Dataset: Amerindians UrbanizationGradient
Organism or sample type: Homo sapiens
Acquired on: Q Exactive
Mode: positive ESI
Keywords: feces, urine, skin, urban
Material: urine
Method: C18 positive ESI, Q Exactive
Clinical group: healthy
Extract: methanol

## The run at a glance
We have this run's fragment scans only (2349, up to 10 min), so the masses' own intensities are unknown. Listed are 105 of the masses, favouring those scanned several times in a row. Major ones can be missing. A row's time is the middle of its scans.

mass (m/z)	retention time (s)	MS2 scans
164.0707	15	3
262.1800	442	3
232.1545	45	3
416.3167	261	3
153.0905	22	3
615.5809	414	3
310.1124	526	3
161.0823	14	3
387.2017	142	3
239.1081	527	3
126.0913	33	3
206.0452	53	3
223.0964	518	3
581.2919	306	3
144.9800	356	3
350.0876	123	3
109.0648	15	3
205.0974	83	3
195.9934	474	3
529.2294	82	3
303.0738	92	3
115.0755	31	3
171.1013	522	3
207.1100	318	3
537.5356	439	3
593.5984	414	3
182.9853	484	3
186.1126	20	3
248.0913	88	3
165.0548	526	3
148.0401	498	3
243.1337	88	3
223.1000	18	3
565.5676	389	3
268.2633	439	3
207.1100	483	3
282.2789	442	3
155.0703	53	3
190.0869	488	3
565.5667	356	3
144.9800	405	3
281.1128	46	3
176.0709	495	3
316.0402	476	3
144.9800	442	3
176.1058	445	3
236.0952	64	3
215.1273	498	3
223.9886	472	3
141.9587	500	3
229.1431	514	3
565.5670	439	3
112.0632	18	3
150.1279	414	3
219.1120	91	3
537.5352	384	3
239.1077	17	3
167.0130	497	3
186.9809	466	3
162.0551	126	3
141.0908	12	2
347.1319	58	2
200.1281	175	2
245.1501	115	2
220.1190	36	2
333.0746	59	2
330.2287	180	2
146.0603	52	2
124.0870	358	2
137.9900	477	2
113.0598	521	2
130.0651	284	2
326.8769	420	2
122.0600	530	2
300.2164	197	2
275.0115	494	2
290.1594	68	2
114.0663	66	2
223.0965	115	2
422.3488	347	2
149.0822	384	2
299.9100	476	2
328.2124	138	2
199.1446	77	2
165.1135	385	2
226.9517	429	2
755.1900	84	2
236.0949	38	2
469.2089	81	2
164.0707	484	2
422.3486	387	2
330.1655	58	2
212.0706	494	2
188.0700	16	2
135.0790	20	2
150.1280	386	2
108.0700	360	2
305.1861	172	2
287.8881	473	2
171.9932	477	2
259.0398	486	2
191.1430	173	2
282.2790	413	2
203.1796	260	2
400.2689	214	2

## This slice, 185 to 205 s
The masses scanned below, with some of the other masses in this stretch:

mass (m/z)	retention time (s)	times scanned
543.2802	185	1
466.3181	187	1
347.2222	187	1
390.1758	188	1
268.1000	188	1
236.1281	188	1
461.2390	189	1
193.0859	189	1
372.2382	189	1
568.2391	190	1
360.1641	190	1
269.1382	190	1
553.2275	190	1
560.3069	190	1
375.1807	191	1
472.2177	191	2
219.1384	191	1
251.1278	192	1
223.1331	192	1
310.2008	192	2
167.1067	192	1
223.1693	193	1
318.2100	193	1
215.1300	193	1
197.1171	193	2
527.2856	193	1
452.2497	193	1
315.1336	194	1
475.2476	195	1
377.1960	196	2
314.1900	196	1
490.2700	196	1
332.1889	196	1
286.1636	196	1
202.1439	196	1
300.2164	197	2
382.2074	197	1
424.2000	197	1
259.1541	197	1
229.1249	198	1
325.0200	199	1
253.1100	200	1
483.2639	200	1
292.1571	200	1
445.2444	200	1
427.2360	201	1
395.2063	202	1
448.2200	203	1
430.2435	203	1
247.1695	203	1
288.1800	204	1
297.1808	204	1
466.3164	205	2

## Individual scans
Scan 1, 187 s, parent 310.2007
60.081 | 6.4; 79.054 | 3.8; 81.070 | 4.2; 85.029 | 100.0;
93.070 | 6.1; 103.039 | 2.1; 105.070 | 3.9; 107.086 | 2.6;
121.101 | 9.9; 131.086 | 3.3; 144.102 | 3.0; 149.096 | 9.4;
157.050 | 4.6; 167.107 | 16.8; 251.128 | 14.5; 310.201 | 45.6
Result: CAR 10:3, C17H27NO4, [M+H]+; acylcarnitine by its class-specific fragments.
Peaks:
m/z 60.081 C3H10N+
m/z 81.070 C6H9+
m/z 85.029 C4H5O2+
m/z 93.070 C7H9+
m/z 121.101 C9H13+ (C8H15NO4 lost)
m/z 149.096 C10H13O+ (C7H15NO3 lost)
m/z 157.050 C7H9O4+ (C10H19N lost)
m/z 167.107 C10H15O2+ (C7H13NO2 lost)
m/z 251.128 C14H19O4+ (C3H9N lost)
m/z 310.201 C17H28NO4+ (precursor)

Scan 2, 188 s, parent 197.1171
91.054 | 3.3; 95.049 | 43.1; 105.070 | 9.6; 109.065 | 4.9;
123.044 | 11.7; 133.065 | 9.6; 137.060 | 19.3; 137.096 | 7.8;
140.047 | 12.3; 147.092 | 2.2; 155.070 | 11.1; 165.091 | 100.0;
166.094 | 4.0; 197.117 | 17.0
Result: C11H17O3+; most likely C11H16O3 as [M+H]+. No structure assigned. Confidence 0.98.
Peaks:
m/z 95.049 C6H7O+ (C5H10O2 lost)
m/z 105.070 C8H9+ (C3H8O3 lost)
m/z 109.065 C7H9O+ (C4H8O2 lost)
m/z 123.044 C7H7O2+ (C4H10O lost)
m/z 133.065 C9H9O+
m/z 137.060 C8H9O2+ (C3H8O lost)
m/z 137.096 C9H13O+ (C2H4O2 lost)
m/z 140.047 C7H8O3+•
m/z 155.070 C8H11O3+ (C3H6 lost)
m/z 165.091 C10H13O2+ (CH4O lost)
m/z 197.117 C11H17O3+ (precursor)
Structure candidates for C11H16O3 [M+H]+, most likely first:
2,6-Dimethoxy-4-propylphenol, CCCc1cc(OC)c(O)c(OC)c1: 0.40
not listed: 0.60

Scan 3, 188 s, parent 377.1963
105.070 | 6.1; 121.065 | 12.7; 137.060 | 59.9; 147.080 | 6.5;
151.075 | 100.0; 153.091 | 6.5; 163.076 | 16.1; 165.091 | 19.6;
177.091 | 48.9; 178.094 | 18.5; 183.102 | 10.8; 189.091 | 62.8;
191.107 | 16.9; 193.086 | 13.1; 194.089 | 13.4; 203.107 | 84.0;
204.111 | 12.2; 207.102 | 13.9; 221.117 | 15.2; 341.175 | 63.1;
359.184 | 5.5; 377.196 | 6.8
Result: C21H29O6+; most likely C21H28O6 as [M+H]+. No structure assigned. Confidence 0.99. Class: Dibenzylbutane lignans.
Peaks:
m/z 105.070 C8H9+
m/z 121.065 C8H9O+
m/z 137.060 C8H9O2+
m/z 147.080 C10H11O+
m/z 151.075 C9H11O2+
m/z 153.091 C9H13O2+
m/z 163.076 C10H11O2+
m/z 165.091 C10H13O2+
m/z 177.091 C11H13O2+
m/z 183.102 C10H15O3+ (C11H14O3 lost)
m/z 189.091 C12H13O2+ (C9H16O4 lost)
m/z 191.107 C12H15O2+ (C9H14O4 lost)
m/z 193.086 C11H13O3+ (C10H16O3 lost)
m/z 203.107 C13H15O2+ (C8H14O4 lost)
m/z 207.102 C12H15O3+ (C9H14O3 lost)
m/z 221.117 C13H17O3+ (C8H12O3 lost)
m/z 341.175 C21H25O4+ (2 H2O lost)
m/z 359.184 C21H27O5+ (H2O lost)
m/z 377.196 C21H29O6+ (precursor)

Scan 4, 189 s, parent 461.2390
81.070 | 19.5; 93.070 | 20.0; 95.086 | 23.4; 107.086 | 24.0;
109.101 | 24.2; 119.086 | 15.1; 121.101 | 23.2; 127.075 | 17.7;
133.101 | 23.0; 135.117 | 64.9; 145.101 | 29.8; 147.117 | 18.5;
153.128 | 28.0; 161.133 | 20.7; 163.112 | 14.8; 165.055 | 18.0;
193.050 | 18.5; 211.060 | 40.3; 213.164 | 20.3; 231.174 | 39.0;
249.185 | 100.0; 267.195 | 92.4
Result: Tentative composition C22H37O10+. Confidence 0.81.
Peaks:
m/z 81.070 C6H9+
m/z 93.070 C7H9+
m/z 95.086 C7H11+
m/z 107.086 C8H11+
m/z 109.101 C8H13+
m/z 119.086 C9H11+
m/z 121.101 C9H13+
m/z 127.075 C7H11O2+
m/z 133.101 C10H13+
m/z 135.117 C10H15+
m/z 145.101 C11H13+
m/z 147.117 C11H15+
m/z 153.128 C10H17O+
m/z 161.133 C12H17+
m/z 163.112 C11H15O+
m/z 165.055 C9H9O3+
m/z 193.050 C10H9O4+
m/z 211.060 C10H11O5+
m/z 213.164 C16H21+
m/z 231.174 C16H23O+
m/z 249.185 C16H25O2+
m/z 267.195 C16H27O3+ (C6H10O7 lost)

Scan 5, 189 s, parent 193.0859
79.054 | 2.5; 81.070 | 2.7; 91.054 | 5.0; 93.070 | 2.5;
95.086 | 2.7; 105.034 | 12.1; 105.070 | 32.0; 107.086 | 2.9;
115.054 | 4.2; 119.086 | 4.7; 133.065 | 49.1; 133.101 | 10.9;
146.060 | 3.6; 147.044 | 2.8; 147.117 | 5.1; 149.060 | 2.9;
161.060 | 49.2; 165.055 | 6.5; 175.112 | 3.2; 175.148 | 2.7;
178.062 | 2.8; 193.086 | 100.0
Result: Composition C11H13O3+; not identified further. Confidence 1.00.
Peaks:
m/z 79.054 C6H7+ (C5H6O3 lost)
m/z 81.070 C6H9+ (C5H4O3 lost)
m/z 91.054 C7H7+ (C4H6O3 lost)
m/z 93.070 C7H9+ (C4H4O3 lost)
m/z 95.086 C7H11+ (C4H2O3 lost)
m/z 105.034 C7H5O+ (C4H8O2 lost)
m/z 105.070 C8H9+ (C3H4O3 lost)
m/z 107.086 C8H11+ (C3H2O3 lost)
m/z 115.054 C9H7+ (C2H6O3 lost)
m/z 119.086 C9H11+ (C2H2O3 lost)
m/z 133.065 C9H9O+ (C2H4O2 lost)
m/z 147.044 C9H7O2+ (C2H6O lost)
m/z 149.060 C9H9O2+ (C2H4O lost)
m/z 161.060 C10H9O2+ (CH4O lost)
m/z 165.055 C9H9O3+ (C2H4 lost)
m/z 193.086 C11H13O3+ (precursor)

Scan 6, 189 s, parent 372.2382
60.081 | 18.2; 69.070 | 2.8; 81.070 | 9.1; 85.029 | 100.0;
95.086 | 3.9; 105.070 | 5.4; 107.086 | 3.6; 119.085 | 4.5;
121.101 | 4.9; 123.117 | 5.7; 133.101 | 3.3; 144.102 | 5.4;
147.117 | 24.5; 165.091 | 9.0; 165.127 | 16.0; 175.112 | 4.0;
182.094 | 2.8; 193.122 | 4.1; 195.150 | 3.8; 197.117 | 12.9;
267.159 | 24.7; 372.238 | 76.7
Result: Fragments are those of a acylcarnitine. Mass fits CAR 12:2;O2, C19H33NO6, as [M+H]+.
Peaks:
m/z 60.081 C3H10N+
m/z 81.070 C6H9+
m/z 85.029 C4H5O2+
m/z 105.070 C8H9+
m/z 119.085 C9H11+
m/z 121.101 C9H13+
m/z 123.117 C9H15+
m/z 144.102 C7H14NO2+
m/z 147.117 C11H15+
m/z 165.091 C10H13O2+
m/z 165.127 C11H17O+
m/z 175.112 C12H15O+
m/z 193.122 C12H17O2+ (C7H17NO4 lost)
m/z 197.117 C11H17O3+ (C8H17NO3 lost)
m/z 267.159 C15H23O4+ (C4H11NO2 lost)
m/z 372.238 C19H34NO6+ (precursor)

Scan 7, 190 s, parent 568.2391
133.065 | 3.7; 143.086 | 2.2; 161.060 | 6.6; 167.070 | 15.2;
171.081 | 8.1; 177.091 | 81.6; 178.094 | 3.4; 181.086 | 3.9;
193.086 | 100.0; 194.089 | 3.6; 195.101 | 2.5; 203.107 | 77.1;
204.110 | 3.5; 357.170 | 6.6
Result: C27H38NO12+; most likely C27H34O12 as [M+NH4]+. No structure assigned. Confidence 0.99.
Peaks:
m/z 161.060 C10H9O2+
m/z 167.070 C9H11O3+
m/z 171.081 C12H11O+
m/z 177.091 C11H13O2+
m/z 193.086 C11H13O3+
m/z 203.107 C13H15O2+
m/z 357.170 C21H25O5+

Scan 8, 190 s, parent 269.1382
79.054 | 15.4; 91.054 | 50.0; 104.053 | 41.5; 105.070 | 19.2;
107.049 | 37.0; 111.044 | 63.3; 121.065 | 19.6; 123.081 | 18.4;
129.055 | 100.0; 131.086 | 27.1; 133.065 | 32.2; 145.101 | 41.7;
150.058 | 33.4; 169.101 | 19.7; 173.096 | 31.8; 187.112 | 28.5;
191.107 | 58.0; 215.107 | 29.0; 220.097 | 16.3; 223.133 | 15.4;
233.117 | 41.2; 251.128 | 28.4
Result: Composition C14H21O5+; not identified further. Confidence 1.00.
Peaks:
m/z 79.054 C6H7+ (C8H14O5 lost)
m/z 91.054 C7H7+ (C7H14O5 lost)
m/z 105.070 C8H9+ (C6H12O5 lost)
m/z 107.049 C7H7O+ (C7H14O4 lost)
m/z 111.044 C6H7O2+ (C8H14O3 lost)
m/z 121.065 C8H9O+ (C6H12O4 lost)
m/z 123.081 C8H11O+ (C6H10O4 lost)
m/z 129.055 C6H9O3+ (C8H12O2 lost)
m/z 131.086 C10H11+ (C4H10O5 lost)
m/z 133.065 C9H9O+ (C5H12O4 lost)
m/z 145.101 C11H13+ (C3H8O5 lost)
m/z 169.101 C13H13+
m/z 173.096 C12H13O+
m/z 187.112 C13H15O+
m/z 191.107 C12H15O2+ (C2H6O3 lost)
m/z 215.107 C14H15O2+ (3 H2O lost)
m/z 223.133 C13H19O3+ (CH2O2 lost)
m/z 233.117 C14H17O3+ (2 H2O lost)
m/z 251.128 C14H19O4+ (H2O lost)

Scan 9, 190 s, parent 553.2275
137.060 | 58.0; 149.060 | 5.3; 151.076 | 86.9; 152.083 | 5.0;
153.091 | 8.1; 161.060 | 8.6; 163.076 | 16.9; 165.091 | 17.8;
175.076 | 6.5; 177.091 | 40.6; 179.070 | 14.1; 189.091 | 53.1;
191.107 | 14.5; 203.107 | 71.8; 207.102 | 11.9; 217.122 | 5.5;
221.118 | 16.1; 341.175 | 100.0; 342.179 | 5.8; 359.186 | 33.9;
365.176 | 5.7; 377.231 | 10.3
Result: C27H37O12+; most likely C27H36O12 as [M+H]+. No structure assigned. Confidence 0.99.
Peaks:
m/z 137.060 C8H9O2+
m/z 149.060 C9H9O2+
m/z 151.076 C9H11O2+
m/z 153.091 C9H13O2+
m/z 161.060 C10H9O2+
m/z 163.076 C10H11O2+
m/z 165.091 C10H13O2+
m/z 175.076 C11H11O2+
m/z 177.091 C11H13O2+
m/z 179.070 C10H11O3+
m/z 189.091 C12H13O2+
m/z 191.107 C12H15O2+
m/z 203.107 C13H15O2+
m/z 207.102 C12H15O3+
m/z 217.122 C14H17O2+
m/z 221.118 C13H17O3+
m/z 341.175 C21H25O4+
m/z 359.186 C21H27O5+ (C6H10O7 lost)
m/z 377.231 C22H33O5+ (C5H4O7 lost)

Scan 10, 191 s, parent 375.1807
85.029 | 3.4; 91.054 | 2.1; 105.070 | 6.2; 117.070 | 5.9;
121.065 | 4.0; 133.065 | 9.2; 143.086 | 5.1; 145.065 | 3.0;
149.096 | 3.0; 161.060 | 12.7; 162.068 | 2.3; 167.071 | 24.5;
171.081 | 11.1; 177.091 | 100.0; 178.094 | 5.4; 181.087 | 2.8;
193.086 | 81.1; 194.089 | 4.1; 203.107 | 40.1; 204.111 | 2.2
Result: C21H27O6+; most likely C21H26O6 as [M+H]+. No structure assigned. Confidence 0.76.
Peaks:
m/z 105.070 C8H9+
m/z 117.070 C9H9+
m/z 121.065 C8H9O+
m/z 133.065 C9H9O+
m/z 143.086 C11H11+
m/z 161.060 C10H9O2+
m/z 167.071 C9H11O3+
m/z 171.081 C12H11O+
m/z 177.091 C11H13O2+ (C10H14O4 lost)
m/z 193.086 C11H13O3+ (C10H14O3 lost)
m/z 203.107 C13H15O2+ (C8H12O4 lost)
Structure candidates for C21H26O6 [M+H]+, most likely first:
Hexahydrocurcumin, COc1cc(CCC(=O)CC(O)CCc2ccc(O)c(OC)c2)ccc1O: 0.05
CC=Cc1cc(OC)c(O)c(C(CO)Cc2cc(OC)c(O)c(OC)c2)c1: 0.04
COc1cc(C2Oc3c(OC)cc(CCCO)cc3C2C)cc(OC)c1O (in silico): 0.04
not listed: 0.87

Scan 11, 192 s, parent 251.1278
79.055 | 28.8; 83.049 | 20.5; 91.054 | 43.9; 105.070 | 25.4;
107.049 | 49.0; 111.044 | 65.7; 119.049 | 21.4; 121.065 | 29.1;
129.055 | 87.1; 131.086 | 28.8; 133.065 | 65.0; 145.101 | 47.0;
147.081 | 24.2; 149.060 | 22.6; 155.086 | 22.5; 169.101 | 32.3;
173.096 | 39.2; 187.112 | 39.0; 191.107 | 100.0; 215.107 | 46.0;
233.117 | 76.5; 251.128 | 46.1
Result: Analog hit: Dihydroartemisinin | CC1CCC2C(C)C(O)OC3OC4(C)CCC1C32OO4 | [M+H-H2O]+ | delta -16.0313 | -CH4. Ion formula C14H19O4+. The scaffold is a hypothesis.
Peaks:
m/z 79.055 C6H7+ (C8H12O4 lost)
m/z 91.054 C7H7+ (C7H12O4 lost)
m/z 105.070 C8H9+ (C6H10O4 lost)
m/z 107.049 C7H7O+ (C7H12O3 lost)
m/z 119.049 C8H7O+ (C6H12O3 lost)
m/z 121.065 C8H9O+ (C6H10O3 lost)
m/z 131.086 C10H11+ (C4H8O4 lost)
m/z 133.065 C9H9O+ (C5H10O3 lost)
m/z 145.101 C11H13+ (C3H6O4 lost)
m/z 147.081 C10H11O+ (C4H8O3 lost)
m/z 155.086 C12H11+
m/z 169.101 C13H13+
m/z 173.096 C12H13O+ (C2H6O3 lost)
m/z 187.112 C13H15O+ (CH2O2 + H2O lost)
m/z 191.107 C12H15O2+ (C2H4O2 lost)
m/z 215.107 C14H15O2+ (2 H2O lost)
m/z 233.117 C14H17O3+ (H2O lost)
m/z 251.128 C14H19O4+ (precursor)

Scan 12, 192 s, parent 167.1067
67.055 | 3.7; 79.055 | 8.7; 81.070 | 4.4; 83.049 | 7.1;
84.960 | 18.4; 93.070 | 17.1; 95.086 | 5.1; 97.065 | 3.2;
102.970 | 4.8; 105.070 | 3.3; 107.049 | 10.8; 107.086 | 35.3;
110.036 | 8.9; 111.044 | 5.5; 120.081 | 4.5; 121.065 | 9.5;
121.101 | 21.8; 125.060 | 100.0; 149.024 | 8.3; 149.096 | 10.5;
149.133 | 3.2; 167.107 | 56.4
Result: Composition C10H15O2+; not identified further. Confidence 1.00.
Peaks:
m/z 79.055 C6H7+ (C4H8O2 lost)
m/z 81.070 C6H9+ (C4H6O2 lost)
m/z 83.049 C5H7O+ (C5H8O lost)
m/z 93.070 C7H9+ (C3H6O2 lost)
m/z 95.086 C7H11+ (C3H4O2 lost)
m/z 107.049 C7H7O+ (C3H8O lost)
m/z 107.086 C8H11+ (C2H4O2 lost)
m/z 111.044 C6H7O2+ (C4H8 lost)
m/z 121.065 C8H9O+ (C2H6O lost)
m/z 121.101 C9H13+ (CH2O2 lost)
m/z 125.060 C7H9O2+ (C3H6 lost)
m/z 149.096 C10H13O+ (H2O lost)
m/z 167.107 C10H15O2+ (precursor)

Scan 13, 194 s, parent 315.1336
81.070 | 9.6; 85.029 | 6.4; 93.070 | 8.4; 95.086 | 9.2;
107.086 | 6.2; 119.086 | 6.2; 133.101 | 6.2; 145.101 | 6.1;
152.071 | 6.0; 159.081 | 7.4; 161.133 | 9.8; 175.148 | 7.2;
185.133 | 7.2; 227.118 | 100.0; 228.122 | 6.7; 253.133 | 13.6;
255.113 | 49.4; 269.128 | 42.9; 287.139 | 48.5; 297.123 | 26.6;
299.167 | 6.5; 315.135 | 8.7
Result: C17H19N2O4+; most likely C17H18N2O4 as [M+H]+. No structure assigned. Confidence 0.78.
Peaks:
m/z 81.070 C6H9+
m/z 85.029 C4H5O2+
m/z 93.070 C7H9+
m/z 95.086 C7H11+
m/z 107.086 C8H11+
m/z 119.086 C9H11+ (C8H8N2O4 lost)
m/z 133.101 C10H13+ (C7H6N2O4 lost)
m/z 145.101 C11H13+ (C6H6N2O4 lost)
m/z 152.071 C8H10NO2+ (C9H9NO2 lost)
m/z 159.081 C11H11O+ (C6H8N2O3 lost)
m/z 185.133 C14H17+ (C3H2N2O4 lost)
m/z 227.118 C14H15N2O+ (C3H4O3 lost)
m/z 253.133 C16H17N2O+ (CH2O3 lost)
m/z 255.113 C15H15N2O2+ (C2H4O2 lost)
m/z 269.128 C16H17N2O2+ (CH2O2 lost)
m/z 287.139 C16H19N2O3+ (CO lost)
m/z 297.123 C17H17N2O3+ (H2O lost)
m/z 315.135 C17H19N2O4+ (precursor)
Structure candidates for C17H18N2O4 [M+H]+, most likely first:
C=CC1=C(C)C(=O)NC1=Cc1[nH]c(C=O)c(CCC(=O)O)c1C: 0.27
C=CC1=C(C)C(=Cc2[nH]c(C=O)c(CCC(=O)O)c2C)NC1=O: 0.06
not listed: 0.67

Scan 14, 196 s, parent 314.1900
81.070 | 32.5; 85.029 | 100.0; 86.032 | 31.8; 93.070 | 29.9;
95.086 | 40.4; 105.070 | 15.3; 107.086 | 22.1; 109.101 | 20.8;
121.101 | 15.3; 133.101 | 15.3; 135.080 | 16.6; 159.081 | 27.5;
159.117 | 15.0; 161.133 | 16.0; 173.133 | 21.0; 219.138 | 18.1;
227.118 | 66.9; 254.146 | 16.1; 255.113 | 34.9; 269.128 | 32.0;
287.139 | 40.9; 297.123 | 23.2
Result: By mass alone: 173.133 C13H17+, 161.133 C12H17+, 159.117 C12H15+, 135.080 C9H11O+, 133.101 C10H13+, 121.101 C9H13+, 109.101 C8H13+, 107.086 C8H11+, 105.070 C8H9+, 95.086 C7H11+, 93.070 C7H9+, 85.029 C4H5O2+, 81.070 C6H9+.

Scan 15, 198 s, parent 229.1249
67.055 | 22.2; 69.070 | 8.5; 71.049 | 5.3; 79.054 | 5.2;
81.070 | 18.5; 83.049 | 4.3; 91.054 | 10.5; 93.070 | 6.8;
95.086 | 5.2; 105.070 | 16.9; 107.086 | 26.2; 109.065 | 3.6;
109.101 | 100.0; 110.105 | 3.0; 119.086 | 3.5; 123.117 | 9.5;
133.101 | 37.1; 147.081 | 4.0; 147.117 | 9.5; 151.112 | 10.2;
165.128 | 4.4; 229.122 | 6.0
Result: Composition C12H21O2S+; not identified further. Confidence 0.97.
Peaks:
m/z 67.055 C5H7+ (C7H14O2S lost)
m/z 69.070 C5H9+ (C7H12O2S lost)
m/z 71.049 C4H7O+ (C8H14OS lost)
m/z 79.054 C6H7+ (C6H14O2S lost)
m/z 81.070 C6H9+ (C6H12O2S lost)
m/z 83.049 C5H7O+ (C7H14OS lost)
m/z 91.054 C7H7+
m/z 93.070 C7H9+ (C5H12O2S lost)
m/z 95.086 C7H11+ (C5H10O2S lost)
m/z 105.070 C8H9+
m/z 107.086 C8H11+ (C4H10O2S lost)
m/z 109.101 C8H13+ (C4H8O2S lost)
m/z 123.117 C9H15+ (C3H6O2S lost)
m/z 133.101 C10H13+
m/z 147.081 C10H11O+
m/z 147.117 C11H15+
m/z 151.112 C10H15O+ (C2H6OS lost)
m/z 165.128 C11H17O+ (CH4OS lost)

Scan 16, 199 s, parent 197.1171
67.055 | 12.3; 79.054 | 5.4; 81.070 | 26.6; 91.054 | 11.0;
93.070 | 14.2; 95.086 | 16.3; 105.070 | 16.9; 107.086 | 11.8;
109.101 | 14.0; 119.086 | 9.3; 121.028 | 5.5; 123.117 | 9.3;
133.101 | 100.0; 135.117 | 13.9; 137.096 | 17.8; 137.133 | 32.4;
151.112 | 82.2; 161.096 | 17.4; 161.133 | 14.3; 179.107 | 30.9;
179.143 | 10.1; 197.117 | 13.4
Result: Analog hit: Sebacic acid | O=C(O)CCCCCCCCC(=O)O | [M+H-H2O]+ | delta +12.0000 | +C. Ion formula C11H17O3+. The link is tentative.
Peaks:
m/z 67.055 C5H7+ (C6H10O3 lost)
m/z 79.054 C6H7+ (C5H10O3 lost)
m/z 81.070 C6H9+ (C5H8O3 lost)
m/z 91.054 C7H7+ (C4H10O3 lost)
m/z 93.070 C7H9+ (C4H8O3 lost)
m/z 95.086 C7H11+ (C4H6O3 lost)
m/z 105.070 C8H9+ (C3H8O3 lost)
m/z 107.086 C8H11+ (C3H6O3 lost)
m/z 109.101 C8H13+ (C3H4O3 lost)
m/z 119.086 C9H11+ (C2H6O3 lost)
m/z 123.117 C9H15+ (C2H2O3 lost)
m/z 133.101 C10H13+ (CH2O2 + H2O lost)
m/z 151.112 C10H15O+ (CH2O2 lost)
m/z 161.096 C11H13O+ (2 H2O lost)
m/z 179.107 C11H15O2+ (H2O lost)
m/z 197.117 C11H17O3+ (precursor)

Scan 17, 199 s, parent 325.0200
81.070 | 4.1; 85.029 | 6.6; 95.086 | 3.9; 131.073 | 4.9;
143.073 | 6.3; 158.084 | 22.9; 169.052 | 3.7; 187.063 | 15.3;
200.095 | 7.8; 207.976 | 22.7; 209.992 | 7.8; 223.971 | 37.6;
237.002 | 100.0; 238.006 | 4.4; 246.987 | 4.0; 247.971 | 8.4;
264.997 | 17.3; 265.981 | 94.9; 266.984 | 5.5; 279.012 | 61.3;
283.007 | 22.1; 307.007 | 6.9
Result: Formula only (level 4): ion C14H8ClF2N2O3+; adduct uncertain.
Peaks:
m/z 85.029 C4H5O2+
m/z 209.992 C10H3ClF2N+ (C4H5NO3 lost)
m/z 237.002 C11H4ClF2N2+ (C3H4O3 lost)
m/z 264.997 C12H4ClF2N2O+ (C2H4O2 lost)
m/z 279.012 C13H6ClF2N2O+ (CH2O2 lost)
m/z 283.007 C12H6ClF2N2O2+ (C2H2O lost)
m/z 307.007 C14H6ClF2N2O2+ (H2O lost)

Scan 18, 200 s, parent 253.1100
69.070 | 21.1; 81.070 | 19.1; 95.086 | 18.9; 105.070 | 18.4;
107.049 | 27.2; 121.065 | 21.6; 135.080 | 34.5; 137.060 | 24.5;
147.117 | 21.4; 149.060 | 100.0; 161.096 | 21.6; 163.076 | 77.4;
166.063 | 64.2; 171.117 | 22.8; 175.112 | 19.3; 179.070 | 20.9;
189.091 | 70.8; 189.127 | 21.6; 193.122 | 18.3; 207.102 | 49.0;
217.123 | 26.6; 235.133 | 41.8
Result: Candidate ion formulas, none certain: C13H18ClN2O+ 0.55. The first would be C13H17ClN2O as [M+H]+. If C13H18ClN2O+: fragments: 189.127 C13H17O+, 175.112 C12H15O+, 171.117 C13H15+, 161.096 C11H13O+, 147.117 C11H15+, 135.080 C9H11O+, 121.065 C8H9O+, 107.049 C7H7O+, 105.070 C8H9+, 95.086 C7H11+, 81.070 C6H9+, 69.070 C5H9+.

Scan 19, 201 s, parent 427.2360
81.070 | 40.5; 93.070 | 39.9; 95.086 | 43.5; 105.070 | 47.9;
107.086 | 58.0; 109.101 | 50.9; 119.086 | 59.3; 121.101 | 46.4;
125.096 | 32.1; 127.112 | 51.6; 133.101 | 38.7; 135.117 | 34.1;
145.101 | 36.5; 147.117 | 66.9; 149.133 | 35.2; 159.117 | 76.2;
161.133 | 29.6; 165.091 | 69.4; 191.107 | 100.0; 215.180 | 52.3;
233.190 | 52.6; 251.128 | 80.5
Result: By mass alone: 161.133 C12H17+, 159.117 C12H15+, 149.133 C11H17+, 147.117 C11H15+, 145.101 C11H13+, 135.117 C10H15+, 133.101 C10H13+, 127.112 C8H15O+, 125.096 C8H13O+, 121.101 C9H13+, 119.086 C9H11+, 109.101 C8H13+, 107.086 C8H11+, 105.070 C8H9+, 95.086 C7H11+, 93.070 C7H9+, 81.070 C6H9+.

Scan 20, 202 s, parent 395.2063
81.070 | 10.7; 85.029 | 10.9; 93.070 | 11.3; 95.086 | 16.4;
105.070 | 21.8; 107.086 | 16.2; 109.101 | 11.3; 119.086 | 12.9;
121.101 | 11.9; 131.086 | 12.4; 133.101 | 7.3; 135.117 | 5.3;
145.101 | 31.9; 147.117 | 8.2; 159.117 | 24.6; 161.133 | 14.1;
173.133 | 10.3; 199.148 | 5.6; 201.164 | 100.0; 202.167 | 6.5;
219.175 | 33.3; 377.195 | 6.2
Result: Tentative composition C21H31O7+. Confidence 0.81.
Peaks:
m/z 81.070 C6H9+
m/z 85.029 C4H5O2+
m/z 93.070 C7H9+
m/z 95.086 C7H11+
m/z 105.070 C8H9+
m/z 107.086 C8H11+
m/z 109.101 C8H13+
m/z 119.086 C9H11+
m/z 121.101 C9H13+
m/z 131.086 C10H11+
m/z 133.101 C10H13+
m/z 135.117 C10H15+
m/z 145.101 C11H13+
m/z 147.117 C11H15+
m/z 159.117 C12H15+
m/z 161.133 C12H17+
m/z 173.133 C13H17+
m/z 199.148 C15H19+ (C6H12O7 lost)
m/z 201.164 C15H21+ (C6H10O7 lost)
m/z 219.175 C15H23O+ (C6H8O6 lost)
m/z 377.195 C21H29O6+ (H2O lost)

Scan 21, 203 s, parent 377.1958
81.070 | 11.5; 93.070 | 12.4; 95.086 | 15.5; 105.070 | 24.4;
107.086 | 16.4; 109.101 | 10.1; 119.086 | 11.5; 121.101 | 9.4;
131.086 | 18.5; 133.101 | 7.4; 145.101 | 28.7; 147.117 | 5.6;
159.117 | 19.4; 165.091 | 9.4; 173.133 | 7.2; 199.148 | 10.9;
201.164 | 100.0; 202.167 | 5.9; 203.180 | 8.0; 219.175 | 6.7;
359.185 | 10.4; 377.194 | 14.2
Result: Composition C21H29O6+; not identified further. Confidence 0.99.
Peaks:
m/z 81.070 C6H9+
m/z 93.070 C7H9+
m/z 95.086 C7H11+
m/z 105.070 C8H9+
m/z 107.086 C8H11+
m/z 109.101 C8H13+
m/z 119.086 C9H11+
m/z 121.101 C9H13+
m/z 131.086 C10H11+
m/z 133.101 C10H13+
m/z 145.101 C11H13+
m/z 147.117 C11H15+
m/z 159.117 C12H15+
m/z 165.091 C10H13O2+
m/z 173.133 C13H17+
m/z 199.148 C15H19+ (C6H10O6 lost)
m/z 201.164 C15H21+ (C6H8O6 lost)
m/z 203.180 C15H23+ (C6H6O6 lost)
m/z 219.175 C15H23O+ (C6H6O5 lost)
m/z 359.185 C21H27O5+ (H2O lost)
m/z 377.194 C21H29O6+ (precursor)

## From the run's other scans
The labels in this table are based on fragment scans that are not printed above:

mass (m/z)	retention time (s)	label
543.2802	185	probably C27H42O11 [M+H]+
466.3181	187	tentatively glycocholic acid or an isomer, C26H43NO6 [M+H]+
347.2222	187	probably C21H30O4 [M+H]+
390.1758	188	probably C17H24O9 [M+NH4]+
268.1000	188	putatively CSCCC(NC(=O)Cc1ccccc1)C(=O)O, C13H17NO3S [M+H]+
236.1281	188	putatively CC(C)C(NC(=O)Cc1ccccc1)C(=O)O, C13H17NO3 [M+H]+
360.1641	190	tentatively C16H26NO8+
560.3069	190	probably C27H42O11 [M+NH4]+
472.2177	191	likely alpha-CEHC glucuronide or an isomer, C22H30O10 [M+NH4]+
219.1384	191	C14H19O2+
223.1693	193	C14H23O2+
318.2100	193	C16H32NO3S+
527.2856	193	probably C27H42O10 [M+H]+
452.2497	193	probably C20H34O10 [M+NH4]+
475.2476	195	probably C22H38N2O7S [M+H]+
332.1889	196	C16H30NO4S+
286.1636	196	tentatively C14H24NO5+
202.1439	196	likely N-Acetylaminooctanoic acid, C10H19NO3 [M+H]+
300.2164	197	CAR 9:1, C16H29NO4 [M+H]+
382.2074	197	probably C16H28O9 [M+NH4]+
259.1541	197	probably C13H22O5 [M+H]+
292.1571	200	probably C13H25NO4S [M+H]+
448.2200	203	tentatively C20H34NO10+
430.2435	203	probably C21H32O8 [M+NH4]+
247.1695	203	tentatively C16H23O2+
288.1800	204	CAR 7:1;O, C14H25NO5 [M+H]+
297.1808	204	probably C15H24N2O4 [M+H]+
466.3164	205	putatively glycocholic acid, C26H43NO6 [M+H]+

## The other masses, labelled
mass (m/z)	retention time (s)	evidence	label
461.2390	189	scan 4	tentatively C22H37O10+
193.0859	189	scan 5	C11H13O3+
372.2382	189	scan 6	CAR 12:2;O2, C19H33NO6 [M+H]+
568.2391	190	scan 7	probably C27H34O12 [M+NH4]+
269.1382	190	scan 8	C14H21O5+
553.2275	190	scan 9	probably C27H36O12 [M+H]+
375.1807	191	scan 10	probably C21H26O6 [M+H]+
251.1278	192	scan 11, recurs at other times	C14H19O4+ (perhaps background, or a peak's tail)
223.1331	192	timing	probably [M+H-2H2O]+ of the molecule that gives 259.1541 (C13H22O5)
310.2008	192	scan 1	CAR 10:3, C17H27NO4 [M+H]+
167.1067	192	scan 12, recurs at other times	C10H15O2+ (perhaps background, or a peak's tail)
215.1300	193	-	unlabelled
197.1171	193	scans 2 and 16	probably C11H16O3 [M+H]+
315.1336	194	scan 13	probably C17H18N2O4 [M+H]+
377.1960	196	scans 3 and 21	probably C21H28O6 [M+H]+
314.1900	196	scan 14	unlabelled
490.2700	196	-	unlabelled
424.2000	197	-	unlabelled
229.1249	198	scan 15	C12H21O2S+
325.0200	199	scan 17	C14H8ClF2N2O3+
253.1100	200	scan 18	unlabelled
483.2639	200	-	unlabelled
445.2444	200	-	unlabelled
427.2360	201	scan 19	unlabelled
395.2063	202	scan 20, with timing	probably [M+H-H2O]+ of the molecule that gives 430.2435 (C21H32O8)

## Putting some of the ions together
- At 197 s, 2 masses probably come from one molecule, C13H22O5: 259.1541 [M+H]+ and 223.1331 [M+H-2H2O]+.
- At 203 s, 2 masses probably come from one molecule, C21H32O8: 430.2435 [M+NH4]+ and 395.2063 [M+H-H2O]+.